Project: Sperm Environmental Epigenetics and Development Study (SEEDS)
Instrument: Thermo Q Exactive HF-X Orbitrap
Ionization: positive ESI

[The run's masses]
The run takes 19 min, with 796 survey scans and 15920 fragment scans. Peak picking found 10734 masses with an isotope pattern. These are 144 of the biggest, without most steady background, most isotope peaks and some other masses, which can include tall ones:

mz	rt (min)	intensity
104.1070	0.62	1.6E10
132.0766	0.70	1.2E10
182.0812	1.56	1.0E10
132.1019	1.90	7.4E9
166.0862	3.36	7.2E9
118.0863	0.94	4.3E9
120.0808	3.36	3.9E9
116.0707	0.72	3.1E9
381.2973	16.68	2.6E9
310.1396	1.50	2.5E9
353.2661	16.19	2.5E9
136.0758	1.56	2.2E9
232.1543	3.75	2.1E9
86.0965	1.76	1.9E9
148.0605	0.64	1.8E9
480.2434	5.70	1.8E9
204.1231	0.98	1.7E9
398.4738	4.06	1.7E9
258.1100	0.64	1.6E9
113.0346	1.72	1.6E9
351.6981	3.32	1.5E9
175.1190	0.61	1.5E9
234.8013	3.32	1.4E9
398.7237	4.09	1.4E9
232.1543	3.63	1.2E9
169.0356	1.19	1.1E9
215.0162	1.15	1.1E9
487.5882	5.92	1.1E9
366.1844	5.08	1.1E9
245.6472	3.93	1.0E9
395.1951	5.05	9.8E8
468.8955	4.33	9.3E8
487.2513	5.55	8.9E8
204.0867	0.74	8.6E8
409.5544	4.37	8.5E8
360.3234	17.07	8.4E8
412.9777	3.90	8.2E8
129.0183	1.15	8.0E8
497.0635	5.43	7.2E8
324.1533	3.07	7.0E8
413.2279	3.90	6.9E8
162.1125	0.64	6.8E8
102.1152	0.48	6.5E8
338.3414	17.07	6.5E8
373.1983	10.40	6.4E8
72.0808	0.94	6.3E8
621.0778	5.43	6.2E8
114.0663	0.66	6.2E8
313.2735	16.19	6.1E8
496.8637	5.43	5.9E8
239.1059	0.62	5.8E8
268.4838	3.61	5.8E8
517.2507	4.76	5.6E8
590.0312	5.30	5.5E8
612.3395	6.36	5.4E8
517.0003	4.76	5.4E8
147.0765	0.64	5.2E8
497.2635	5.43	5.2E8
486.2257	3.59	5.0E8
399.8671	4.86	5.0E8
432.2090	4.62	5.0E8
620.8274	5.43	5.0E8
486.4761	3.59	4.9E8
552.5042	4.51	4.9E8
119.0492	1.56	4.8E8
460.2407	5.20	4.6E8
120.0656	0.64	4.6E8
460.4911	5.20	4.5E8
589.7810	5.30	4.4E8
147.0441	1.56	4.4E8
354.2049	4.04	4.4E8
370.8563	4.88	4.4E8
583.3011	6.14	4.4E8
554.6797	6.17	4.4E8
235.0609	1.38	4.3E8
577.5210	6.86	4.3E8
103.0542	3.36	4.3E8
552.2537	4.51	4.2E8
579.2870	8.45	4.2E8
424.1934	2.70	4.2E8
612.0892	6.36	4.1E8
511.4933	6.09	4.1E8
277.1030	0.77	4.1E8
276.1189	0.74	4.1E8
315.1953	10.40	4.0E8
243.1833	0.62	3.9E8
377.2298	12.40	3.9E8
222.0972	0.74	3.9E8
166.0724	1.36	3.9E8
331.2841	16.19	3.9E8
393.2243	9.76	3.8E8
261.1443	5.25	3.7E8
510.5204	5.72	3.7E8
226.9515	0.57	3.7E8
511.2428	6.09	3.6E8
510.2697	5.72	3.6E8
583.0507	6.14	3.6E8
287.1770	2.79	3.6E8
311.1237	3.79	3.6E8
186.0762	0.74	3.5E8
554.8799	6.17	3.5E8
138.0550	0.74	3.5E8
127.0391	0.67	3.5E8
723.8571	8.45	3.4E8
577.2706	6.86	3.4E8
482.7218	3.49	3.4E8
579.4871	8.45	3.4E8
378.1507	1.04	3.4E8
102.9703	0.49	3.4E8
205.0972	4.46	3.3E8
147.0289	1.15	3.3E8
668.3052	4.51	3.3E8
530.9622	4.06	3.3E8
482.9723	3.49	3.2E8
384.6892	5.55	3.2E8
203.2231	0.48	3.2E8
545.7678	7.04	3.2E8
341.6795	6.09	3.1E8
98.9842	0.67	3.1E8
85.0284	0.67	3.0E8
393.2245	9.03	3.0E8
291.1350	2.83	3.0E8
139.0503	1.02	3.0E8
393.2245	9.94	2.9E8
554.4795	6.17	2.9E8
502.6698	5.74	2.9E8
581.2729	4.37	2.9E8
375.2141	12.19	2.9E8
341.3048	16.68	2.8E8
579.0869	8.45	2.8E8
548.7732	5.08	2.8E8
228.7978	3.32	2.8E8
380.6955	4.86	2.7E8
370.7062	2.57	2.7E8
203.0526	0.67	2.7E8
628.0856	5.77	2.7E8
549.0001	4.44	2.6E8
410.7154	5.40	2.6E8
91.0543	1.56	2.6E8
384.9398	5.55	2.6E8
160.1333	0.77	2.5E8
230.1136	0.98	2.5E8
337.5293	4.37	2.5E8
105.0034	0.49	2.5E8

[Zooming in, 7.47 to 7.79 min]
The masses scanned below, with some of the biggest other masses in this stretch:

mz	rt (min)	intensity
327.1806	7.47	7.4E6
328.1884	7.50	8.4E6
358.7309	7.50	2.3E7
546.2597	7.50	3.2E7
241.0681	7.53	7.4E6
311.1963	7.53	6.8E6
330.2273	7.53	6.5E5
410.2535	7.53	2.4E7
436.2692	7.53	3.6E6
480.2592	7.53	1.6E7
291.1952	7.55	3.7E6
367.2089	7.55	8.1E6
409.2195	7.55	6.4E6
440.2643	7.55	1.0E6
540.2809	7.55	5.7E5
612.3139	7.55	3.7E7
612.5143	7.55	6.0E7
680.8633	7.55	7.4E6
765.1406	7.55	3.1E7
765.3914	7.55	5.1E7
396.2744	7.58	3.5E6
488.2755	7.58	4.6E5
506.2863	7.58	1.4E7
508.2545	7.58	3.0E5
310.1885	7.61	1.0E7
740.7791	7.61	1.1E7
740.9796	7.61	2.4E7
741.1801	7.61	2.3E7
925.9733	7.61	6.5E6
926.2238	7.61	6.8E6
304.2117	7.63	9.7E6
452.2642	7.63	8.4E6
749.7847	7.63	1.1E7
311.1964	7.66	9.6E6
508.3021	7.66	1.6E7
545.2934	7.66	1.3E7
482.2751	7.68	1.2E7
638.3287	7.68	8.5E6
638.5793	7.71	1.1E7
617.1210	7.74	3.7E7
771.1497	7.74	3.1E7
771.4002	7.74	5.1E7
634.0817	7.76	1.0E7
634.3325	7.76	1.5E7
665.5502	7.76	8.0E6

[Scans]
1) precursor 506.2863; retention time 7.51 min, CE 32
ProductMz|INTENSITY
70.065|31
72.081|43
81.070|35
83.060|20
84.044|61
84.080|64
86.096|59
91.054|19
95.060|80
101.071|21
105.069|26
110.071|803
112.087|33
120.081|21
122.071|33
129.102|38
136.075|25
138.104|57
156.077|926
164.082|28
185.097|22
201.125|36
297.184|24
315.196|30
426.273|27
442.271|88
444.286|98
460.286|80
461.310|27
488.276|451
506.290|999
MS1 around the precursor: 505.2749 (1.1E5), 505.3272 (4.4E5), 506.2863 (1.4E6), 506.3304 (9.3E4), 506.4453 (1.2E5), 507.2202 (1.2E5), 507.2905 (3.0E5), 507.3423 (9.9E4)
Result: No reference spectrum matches. Ranked ion formulas (unconfirmed): C26H40N3O7+ 0.84. Top candidate: [M+H]+ of C26H39N3O7. Under C26H40N3O7+: fragments: 488.276 C26H38N3O6+, 444.286 C25H38N3O4+, 442.271 C25H36N3O4+, 156.077 C6H10N3O2+, 129.102 C6H13N2O+, 110.071 C5H8N3+, 95.060 C5H7N2+, 86.096 C5H12N+, 84.080 C5H10N+, 84.044 C4H6NO+, 72.081 C4H10N+. Mass differences fit H2O to 488.276.

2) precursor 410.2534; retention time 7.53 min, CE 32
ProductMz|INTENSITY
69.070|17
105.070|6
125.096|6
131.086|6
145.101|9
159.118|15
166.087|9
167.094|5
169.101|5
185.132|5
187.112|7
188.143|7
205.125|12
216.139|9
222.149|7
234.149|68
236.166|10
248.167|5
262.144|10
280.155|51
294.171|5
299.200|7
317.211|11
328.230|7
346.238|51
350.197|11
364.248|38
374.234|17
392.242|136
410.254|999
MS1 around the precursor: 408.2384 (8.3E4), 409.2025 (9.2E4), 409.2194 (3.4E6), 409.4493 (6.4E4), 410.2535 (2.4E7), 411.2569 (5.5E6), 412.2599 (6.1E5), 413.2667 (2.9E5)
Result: Likely formula C22H35NO6 ([M+H]+, ion C22H36NO6+). (p = 0.86).
Fragment ions:
  410.254 precursor
  392.242 C22H34NO5+ (H2O lost)
  374.234 C22H32NO4+ (2 H2O lost)
  364.248 C21H34NO4+ (CH2O2 lost)
  350.197 C19H28NO5+ (C3H8O lost)
  346.238 C21H32NO3+ (CH2O2 + H2O lost)
  317.211 C20H29O3+ (C2H7NO3 lost)
  280.155 C15H22NO4+ (C7H14O2 lost)
  262.144 C15H20NO3+ (C7H16O3 lost)
  234.149 C14H20NO2+ (C8H16O4 lost)
  222.149 C13H20NO2+ (C9H16O4 lost)
  216.139 C14H18NO+ (C8H18O5 lost)
  188.143 C13H18N+
  187.112 C13H15O+
  166.087 C9H12NO2+
  145.101 C11H13+
  131.086 C10H11+
  125.096 C8H13O+
  105.070 C8H9+
  69.070 C5H9+

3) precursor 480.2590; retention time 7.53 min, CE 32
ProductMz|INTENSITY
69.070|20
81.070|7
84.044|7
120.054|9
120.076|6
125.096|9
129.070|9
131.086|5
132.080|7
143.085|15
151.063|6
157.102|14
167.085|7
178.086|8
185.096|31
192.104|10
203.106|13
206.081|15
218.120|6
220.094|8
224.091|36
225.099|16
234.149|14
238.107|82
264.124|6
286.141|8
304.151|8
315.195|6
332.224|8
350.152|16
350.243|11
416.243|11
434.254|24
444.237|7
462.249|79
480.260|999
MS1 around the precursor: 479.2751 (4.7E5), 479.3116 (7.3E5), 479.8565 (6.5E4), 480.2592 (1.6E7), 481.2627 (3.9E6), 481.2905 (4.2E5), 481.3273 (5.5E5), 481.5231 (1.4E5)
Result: Ion formula C25H38NO8+; adduct and structure open. (p = 0.95).
Fragment ions:
  480.260 precursor
  462.249 C25H36NO7+ (H2O lost)
  444.237 C25H34NO6+ (2 H2O lost)
  434.254 C24H36NO6+ (CH2O2 lost)
  416.243 C24H34NO5+ (CH2O2 + H2O lost)
  350.152 C22H22O4+•
  264.124 C14H18NO4+
  238.107 C12H16NO4+
  234.149 C14H20NO2+
  224.091 C11H14NO4+
  206.081 C11H12NO3+
  203.106 C13H15O2+
  185.096 C13H13O+
  178.086 C10H12NO2+
  167.085 C13H11+
  157.102 C12H13+
  143.085 C11H11+
  132.080 C9H10N+
  131.086 C10H11+
  129.070 C10H9+
  125.096 C8H13O+
  84.044 C4H6NO+
  81.070 C6H9+
  69.070 C5H9+

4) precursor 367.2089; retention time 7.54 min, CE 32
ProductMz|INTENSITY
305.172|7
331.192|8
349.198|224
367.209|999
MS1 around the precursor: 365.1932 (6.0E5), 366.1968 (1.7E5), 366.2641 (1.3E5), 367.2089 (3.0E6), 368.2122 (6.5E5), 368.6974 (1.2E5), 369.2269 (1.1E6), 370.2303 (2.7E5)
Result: Likely formula C18H32O6 ([M+Na]+, ion C18H32NaO6+). (p = 0.96).
Fragment ions:
  367.209 precursor
  349.198 C18H30NaO5+ (H2O lost)

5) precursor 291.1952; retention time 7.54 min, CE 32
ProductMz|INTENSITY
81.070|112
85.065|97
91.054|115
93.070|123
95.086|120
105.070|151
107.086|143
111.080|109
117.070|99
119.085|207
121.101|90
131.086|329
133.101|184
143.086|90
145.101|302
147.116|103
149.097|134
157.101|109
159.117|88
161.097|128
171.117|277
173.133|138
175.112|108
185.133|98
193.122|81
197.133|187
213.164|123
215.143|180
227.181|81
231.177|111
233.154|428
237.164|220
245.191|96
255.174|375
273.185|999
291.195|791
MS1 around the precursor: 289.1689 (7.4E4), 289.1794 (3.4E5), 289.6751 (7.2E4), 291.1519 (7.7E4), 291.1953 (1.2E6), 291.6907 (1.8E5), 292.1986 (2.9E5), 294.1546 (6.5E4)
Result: Ion formula C18H27O3+; adduct and structure open. (p = 0.99).
Fragment ions:
  291.195 precursor
  273.185 C18H25O2+ (H2O lost)
  255.174 C18H23O+ (2 H2O lost)
  245.191 C17H25O+ (CH2O2 lost)
  237.164 C18H21+ (3 H2O lost)
  233.154 C15H21O2+ (C3H6O lost)
  215.143 C15H19O+ (C3H8O2 lost)
  213.164 C16H21+ (C2H6O3 lost)
  197.133 C15H17+
  193.122 C12H17O2+ (C6H10O lost)
  185.133 C14H17+ (C4H10O3 lost)
  175.112 C12H15O+ (C6H12O2 lost)
  173.133 C13H17+ (C5H10O3 lost)
  171.117 C13H15+ (C5H12O3 lost)
  161.097 C11H13O+ (C7H14O2 lost)
  159.117 C12H15+ (C6H12O3 lost)
  157.101 C12H13+ (C6H14O3 lost)
  149.097 C10H13O+ (C8H14O2 lost)
  147.116 C11H15+ (C7H12O3 lost)
  145.101 C11H13+ (C7H14O3 lost)
  143.086 C11H11+ (C7H16O3 lost)
  133.101 C10H13+ (C8H14O3 lost)
  131.086 C10H11+ (C8H16O3 lost)
  121.101 C9H13+ (C9H14O3 lost)
  119.085 C9H11+ (C9H16O3 lost)
  117.070 C9H9+ (C9H18O3 lost)
  111.080 C7H11O+ (C11H16O2 lost)
  107.086 C8H11+ (C10H16O3 lost)
  105.070 C8H9+ (C10H18O3 lost)
  95.086 C7H11+ (C11H16O3 lost)
  93.070 C7H9+ (C11H18O3 lost)
  91.054 C7H7+
  85.065 C5H9O+
  81.070 C6H9+

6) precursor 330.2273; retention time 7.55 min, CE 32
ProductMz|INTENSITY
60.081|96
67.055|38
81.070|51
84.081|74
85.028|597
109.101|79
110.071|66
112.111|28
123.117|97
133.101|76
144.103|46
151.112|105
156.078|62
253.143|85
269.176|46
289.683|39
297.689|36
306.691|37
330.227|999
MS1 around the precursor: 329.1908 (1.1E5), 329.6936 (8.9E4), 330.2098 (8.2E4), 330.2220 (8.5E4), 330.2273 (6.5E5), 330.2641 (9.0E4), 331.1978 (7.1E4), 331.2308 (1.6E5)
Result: CAR 10:1;O, C17H31NO5, [M+H]+; acylcarnitine by its class-specific fragments.
Fragment ions:
  330.227 precursor
  253.143 C14H21O4+
  151.112 C10H15O+ (C7H17NO4 lost)
  133.101 C10H13+
  123.117 C9H15+
  109.101 C8H13+
  85.028 C4H5O2+
  84.081 C5H10N+
  81.070 C6H9+
  67.055 C5H7+
  60.081 C3H10N+

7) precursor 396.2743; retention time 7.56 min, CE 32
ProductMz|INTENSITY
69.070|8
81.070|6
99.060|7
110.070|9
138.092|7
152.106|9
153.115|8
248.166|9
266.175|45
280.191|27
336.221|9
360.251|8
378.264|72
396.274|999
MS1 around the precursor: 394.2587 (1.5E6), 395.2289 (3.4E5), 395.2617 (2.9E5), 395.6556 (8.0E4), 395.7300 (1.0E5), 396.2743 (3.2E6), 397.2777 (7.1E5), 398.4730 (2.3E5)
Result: Ion formula C22H38NO5+; adduct and structure open. (p = 0.99).
Fragment ions:
  396.274 precursor
  378.264 C22H36NO4+ (H2O lost)
  280.191 C16H26NO3+ (C6H12O2 lost)
  266.175 C15H24NO3+ (C7H14O2 lost)
  248.166 C15H22NO2+ (C7H16O3 lost)
  152.106 C9H14NO+
  138.092 C8H12NO+
  81.070 C6H9+
  69.070 C5H9+

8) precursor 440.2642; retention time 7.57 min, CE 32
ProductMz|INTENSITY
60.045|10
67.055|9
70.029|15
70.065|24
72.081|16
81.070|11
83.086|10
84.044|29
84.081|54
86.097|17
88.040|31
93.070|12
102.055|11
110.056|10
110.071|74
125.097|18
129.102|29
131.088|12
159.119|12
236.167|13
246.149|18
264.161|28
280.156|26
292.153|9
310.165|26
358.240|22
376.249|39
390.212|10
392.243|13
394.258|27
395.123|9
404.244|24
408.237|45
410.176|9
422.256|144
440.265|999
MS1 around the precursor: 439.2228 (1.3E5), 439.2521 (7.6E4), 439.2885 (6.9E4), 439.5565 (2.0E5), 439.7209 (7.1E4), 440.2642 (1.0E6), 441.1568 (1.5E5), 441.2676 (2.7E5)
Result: Best ion formula, uncertain: C23H38NO7+. (p = 0.63).
Fragment ions:
  440.265 precursor
  422.256 C23H36NO6+ (H2O lost)
  408.237 C22H34NO6+ (CH4O lost)
  404.244 C23H34NO5+ (2 H2O lost)
  394.258 C22H36NO5+ (CH2O2 lost)
  392.243 C22H34NO5+ (CH4O2 lost)
  376.249 C22H34NO4+ (CH2O2 + H2O lost)
  310.165 C16H24NO5+ (C7H14O2 lost)
  246.149 C15H20NO2+ (C8H18O5 lost)
  125.097 C8H13O+
  102.055 C4H8NO2+
  93.070 C7H9+
  88.040 C3H6NO2+
  86.097 C5H12N+
  84.081 C5H10N+
  84.044 C4H6NO+
  83.086 C6H11+
  81.070 C6H9+
  72.081 C4H10N+
  70.065 C4H8N+
  70.029 C3H4NO+
  67.055 C5H7+
  60.045 C2H6NO+

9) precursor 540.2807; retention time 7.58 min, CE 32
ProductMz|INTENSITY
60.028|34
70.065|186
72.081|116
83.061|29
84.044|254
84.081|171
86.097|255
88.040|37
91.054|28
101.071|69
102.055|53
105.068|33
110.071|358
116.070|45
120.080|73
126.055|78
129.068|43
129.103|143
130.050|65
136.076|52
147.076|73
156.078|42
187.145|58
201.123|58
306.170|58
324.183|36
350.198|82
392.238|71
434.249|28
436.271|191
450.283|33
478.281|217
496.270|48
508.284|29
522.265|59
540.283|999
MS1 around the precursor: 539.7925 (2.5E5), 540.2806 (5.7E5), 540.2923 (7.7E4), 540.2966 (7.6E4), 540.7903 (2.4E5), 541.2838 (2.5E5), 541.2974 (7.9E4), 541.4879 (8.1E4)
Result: Best ion formula, uncertain: C23H43KN5O7+. This ion alone may not settle the call. (p = 0.56) The spectrum may be mixed.
Fragment ions:
  540.283 precursor
  478.281 C22H41KN5O4+ (CH2O3 lost)
  350.198 C19H28NO5+
  324.183 C20H24N2O2+•
  201.123 C9H17N2O3+
  187.145 C9H19N2O2+
  156.078 C6H15KNO+
  147.076 C5H11N2O3+
  136.076 C8H10NO+
  130.050 C5H8NO3+
  129.103 C6H13N2O+
  126.055 C6H8NO2+
  120.080 C8H10N+
  116.070 C5H10NO2+
  110.071 C5H8N3+
  102.055 C4H8NO2+
  101.071 C4H9N2O+
  91.054 C7H7+
  88.040 C3H6NO2+
  86.097 C5H12N+
  84.081 C5H10N+
  84.044 C4H6NO+
  83.061 C4H7N2+
  72.081 C4H10N+
  70.065 C4H8N+

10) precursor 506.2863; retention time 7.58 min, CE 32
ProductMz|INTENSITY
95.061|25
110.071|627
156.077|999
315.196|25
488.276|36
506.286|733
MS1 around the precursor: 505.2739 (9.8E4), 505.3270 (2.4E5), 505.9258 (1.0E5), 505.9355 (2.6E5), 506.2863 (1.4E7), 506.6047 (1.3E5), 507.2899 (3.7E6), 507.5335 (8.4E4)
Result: Likely formula C26H39N3O7 ([M+H]+, ion C26H40N3O7+). (p = 0.83).
Fragment ions:
  506.286 precursor
  156.077 C6H10N3O2+
  110.071 C5H8N3+

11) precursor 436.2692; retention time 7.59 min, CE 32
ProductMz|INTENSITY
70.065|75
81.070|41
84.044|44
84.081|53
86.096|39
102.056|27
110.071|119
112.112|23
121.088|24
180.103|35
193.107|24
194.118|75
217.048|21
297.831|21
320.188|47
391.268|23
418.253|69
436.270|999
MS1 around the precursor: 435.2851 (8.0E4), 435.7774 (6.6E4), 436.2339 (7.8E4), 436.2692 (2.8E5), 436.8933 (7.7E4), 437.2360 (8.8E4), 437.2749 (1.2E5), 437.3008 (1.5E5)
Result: Best ion formula, uncertain: C24H38NO6+. (p = 0.67) The spectrum may be mixed.
Fragment ions:
  436.270 precursor
  194.118 C11H16NO2+
  193.107 C8H17O5+
  180.103 C10H14NO2+
  112.112 C7H14N+
  102.056 C4H8NO2+
  86.096 C5H12N+
  84.081 C5H10N+
  84.044 C4H6NO+
  81.070 C6H9+
  70.065 C4H8N+

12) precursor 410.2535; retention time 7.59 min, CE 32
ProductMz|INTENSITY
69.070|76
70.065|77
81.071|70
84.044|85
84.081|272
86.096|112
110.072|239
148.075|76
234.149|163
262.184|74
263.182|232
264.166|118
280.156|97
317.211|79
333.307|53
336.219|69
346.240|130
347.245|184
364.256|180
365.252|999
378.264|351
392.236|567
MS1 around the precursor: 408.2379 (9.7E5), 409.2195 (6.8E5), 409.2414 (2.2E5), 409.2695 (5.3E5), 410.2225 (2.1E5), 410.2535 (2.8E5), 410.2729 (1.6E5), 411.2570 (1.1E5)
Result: Ion formula C22H36NO6+; adduct and structure open. A better scan would help confirm this. The spectrum may be mixed.

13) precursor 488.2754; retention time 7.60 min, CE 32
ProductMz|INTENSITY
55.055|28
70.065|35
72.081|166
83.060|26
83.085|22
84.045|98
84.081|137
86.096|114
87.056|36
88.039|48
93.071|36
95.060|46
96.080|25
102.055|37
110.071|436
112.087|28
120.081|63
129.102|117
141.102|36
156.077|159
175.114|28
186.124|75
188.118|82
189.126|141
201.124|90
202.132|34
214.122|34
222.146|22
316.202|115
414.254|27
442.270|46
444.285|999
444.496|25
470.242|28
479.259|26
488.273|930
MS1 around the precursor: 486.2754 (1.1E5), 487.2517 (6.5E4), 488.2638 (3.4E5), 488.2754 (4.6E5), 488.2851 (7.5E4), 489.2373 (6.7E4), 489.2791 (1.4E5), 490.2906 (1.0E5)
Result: Elutes with scan 10, and the two masses fit one molecule, C26H39N3O7, as [M+H]+ there and [M+H-H2O]+ here. So this ion is probably C26H38N3O6+.
Fragment ions:
  488.273 precursor
  444.285 C25H38N3O4+ (CO2 lost)
  442.270 C25H36N3O4+ (CH2O2 lost)
  316.202 C18H26N3O2+ (C8H12O4 lost)
  201.124 C9H17N2O3+
  189.126 C11H15N3+•
  188.118 C11H14N3+
  186.124 C8H16N3O2+
  156.077 C6H10N3O2+
  129.102 C6H13N2O+
  120.081 C8H10N+
  110.071 C5H8N3+
  95.060 C5H7N2+
  88.039 C3H6NO2+
  86.096 C5H12N+
  84.081 C5H10N+
  84.045 C4H6NO+
  72.081 C4H10N+

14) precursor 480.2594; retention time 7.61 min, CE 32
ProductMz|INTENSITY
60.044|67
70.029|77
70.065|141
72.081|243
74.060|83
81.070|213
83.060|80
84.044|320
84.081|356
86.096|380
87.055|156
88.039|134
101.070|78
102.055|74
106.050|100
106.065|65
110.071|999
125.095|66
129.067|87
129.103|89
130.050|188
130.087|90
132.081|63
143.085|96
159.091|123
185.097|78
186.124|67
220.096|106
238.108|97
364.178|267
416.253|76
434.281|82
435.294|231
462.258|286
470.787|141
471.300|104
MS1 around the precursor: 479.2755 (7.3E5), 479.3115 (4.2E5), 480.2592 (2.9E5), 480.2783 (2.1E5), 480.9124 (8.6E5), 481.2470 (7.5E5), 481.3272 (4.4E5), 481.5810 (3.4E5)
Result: Ion formula C25H38NO8+; adduct and structure open. A better scan would help confirm this. The spectrum may be mixed.

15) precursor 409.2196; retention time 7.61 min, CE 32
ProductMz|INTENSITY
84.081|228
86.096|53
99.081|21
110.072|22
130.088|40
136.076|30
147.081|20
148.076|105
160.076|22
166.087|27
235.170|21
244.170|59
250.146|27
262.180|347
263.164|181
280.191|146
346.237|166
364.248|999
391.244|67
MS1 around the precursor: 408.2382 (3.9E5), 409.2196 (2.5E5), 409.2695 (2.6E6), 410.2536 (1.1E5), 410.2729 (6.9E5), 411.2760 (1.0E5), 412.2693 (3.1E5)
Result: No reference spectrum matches. No confident formula. By mass alone: 86.096 C5H12N+, 84.081 C5H10N+. The spectrum may be mixed.

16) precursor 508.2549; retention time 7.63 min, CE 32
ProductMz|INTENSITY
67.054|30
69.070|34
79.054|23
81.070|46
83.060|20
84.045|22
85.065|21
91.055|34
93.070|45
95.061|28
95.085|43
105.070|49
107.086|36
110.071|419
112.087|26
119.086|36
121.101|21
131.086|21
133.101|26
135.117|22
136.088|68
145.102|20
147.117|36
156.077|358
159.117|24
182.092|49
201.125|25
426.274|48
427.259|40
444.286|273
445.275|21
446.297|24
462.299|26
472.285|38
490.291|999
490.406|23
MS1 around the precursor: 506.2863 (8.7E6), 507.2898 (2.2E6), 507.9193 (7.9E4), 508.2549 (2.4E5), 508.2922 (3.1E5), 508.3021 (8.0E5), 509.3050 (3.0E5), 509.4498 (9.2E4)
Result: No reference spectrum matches. No confident formula. By mass alone: 156.077 C6H10N3O2+, 110.071 C5H8N3+. The spectrum may be mixed.

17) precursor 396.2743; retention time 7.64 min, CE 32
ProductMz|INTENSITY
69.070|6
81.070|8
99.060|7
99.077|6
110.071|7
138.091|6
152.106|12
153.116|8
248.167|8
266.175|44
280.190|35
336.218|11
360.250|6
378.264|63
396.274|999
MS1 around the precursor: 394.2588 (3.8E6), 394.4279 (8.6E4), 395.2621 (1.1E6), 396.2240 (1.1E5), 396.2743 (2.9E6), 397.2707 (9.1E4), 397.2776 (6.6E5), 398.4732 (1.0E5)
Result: Ion formula C22H38NO5+; adduct and structure open. (p = 0.99).
Fragment ions:
  396.274 precursor
  378.264 C22H36NO4+ (H2O lost)
  336.218 C19H30NO4+ (C3H8O lost)
  280.190 C16H26NO3+ (C6H12O2 lost)
  266.175 C15H24NO3+ (C7H14O2 lost)
  152.106 C9H14NO+
  138.091 C8H12NO+
  81.070 C6H9+
  69.070 C5H9+

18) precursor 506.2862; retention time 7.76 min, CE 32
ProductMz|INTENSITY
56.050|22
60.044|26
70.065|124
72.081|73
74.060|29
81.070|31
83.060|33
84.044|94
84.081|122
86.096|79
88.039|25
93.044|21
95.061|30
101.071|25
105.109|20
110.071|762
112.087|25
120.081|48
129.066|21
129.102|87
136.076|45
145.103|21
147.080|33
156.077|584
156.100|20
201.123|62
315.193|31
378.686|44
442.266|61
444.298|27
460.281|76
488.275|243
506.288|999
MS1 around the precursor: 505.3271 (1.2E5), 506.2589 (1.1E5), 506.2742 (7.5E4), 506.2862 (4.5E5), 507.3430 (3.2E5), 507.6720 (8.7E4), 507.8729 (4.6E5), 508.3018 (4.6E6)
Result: Best ion formula, uncertain: C26H40N3O7+. (p = 0.58).
Fragment ions:
  506.288 precursor
  488.275 C26H38N3O6+ (H2O lost)
  460.281 C25H38N3O5+ (CH2O2 lost)
  201.123 C9H17N2O3+
  156.077 C6H10N3O2+
  147.080 C10H11O+
  136.076 C8H10NO+
  129.102 C6H13N2O+
  120.081 C8H10N+
  110.071 C5H8N3+
  86.096 C5H12N+
  84.081 C5H10N+
  84.044 C4H6NO+
  83.060 C4H7N2+
  81.070 C6H9+
  72.081 C4H10N+
  70.065 C4H8N+

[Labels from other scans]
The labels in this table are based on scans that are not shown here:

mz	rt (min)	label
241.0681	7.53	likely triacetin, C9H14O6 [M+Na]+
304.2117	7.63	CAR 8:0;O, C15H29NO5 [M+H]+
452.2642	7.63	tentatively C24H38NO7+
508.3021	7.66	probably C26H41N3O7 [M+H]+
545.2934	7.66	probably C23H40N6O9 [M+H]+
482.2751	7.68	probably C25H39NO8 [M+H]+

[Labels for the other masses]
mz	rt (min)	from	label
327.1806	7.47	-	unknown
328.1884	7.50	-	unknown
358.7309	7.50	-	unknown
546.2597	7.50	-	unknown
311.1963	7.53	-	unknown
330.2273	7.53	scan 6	CAR 10:1;O, C17H31NO5 [M+H]+
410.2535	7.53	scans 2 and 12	probably C22H35NO6 [M+H]+
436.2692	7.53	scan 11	tentatively C24H38NO6+ (the spectrum may be mixed)
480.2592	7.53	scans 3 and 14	C25H38NO8+
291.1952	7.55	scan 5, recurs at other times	C18H27O3+ (perhaps background, or a peak's tail)
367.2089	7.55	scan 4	probably C18H32O6 [M+Na]+
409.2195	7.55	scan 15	unknown
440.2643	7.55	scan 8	tentatively C23H38NO7+
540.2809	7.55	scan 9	tentatively C23H43KN5O7+ (the spectrum may be mixed)
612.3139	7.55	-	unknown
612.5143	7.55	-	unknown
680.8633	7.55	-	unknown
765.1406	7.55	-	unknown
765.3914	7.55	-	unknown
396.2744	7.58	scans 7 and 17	C22H38NO5+
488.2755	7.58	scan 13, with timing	probably [M+H-H2O]+ of the molecule that gives 506.2863 (C26H39N3O7)
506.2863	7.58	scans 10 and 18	probably C26H39N3O7 [M+H]+
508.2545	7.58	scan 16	unknown
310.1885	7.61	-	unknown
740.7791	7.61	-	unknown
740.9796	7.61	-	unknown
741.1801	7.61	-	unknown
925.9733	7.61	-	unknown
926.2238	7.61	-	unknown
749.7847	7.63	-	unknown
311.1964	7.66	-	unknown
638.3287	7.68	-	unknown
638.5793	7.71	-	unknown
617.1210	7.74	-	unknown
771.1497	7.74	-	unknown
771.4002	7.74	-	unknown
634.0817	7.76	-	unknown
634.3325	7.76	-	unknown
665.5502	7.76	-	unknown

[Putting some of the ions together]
- At 7.58 min, 2 masses probably come from one molecule, C26H39N3O7: 506.2863 [M+H]+ and 488.2755 [M+H-H2O]+.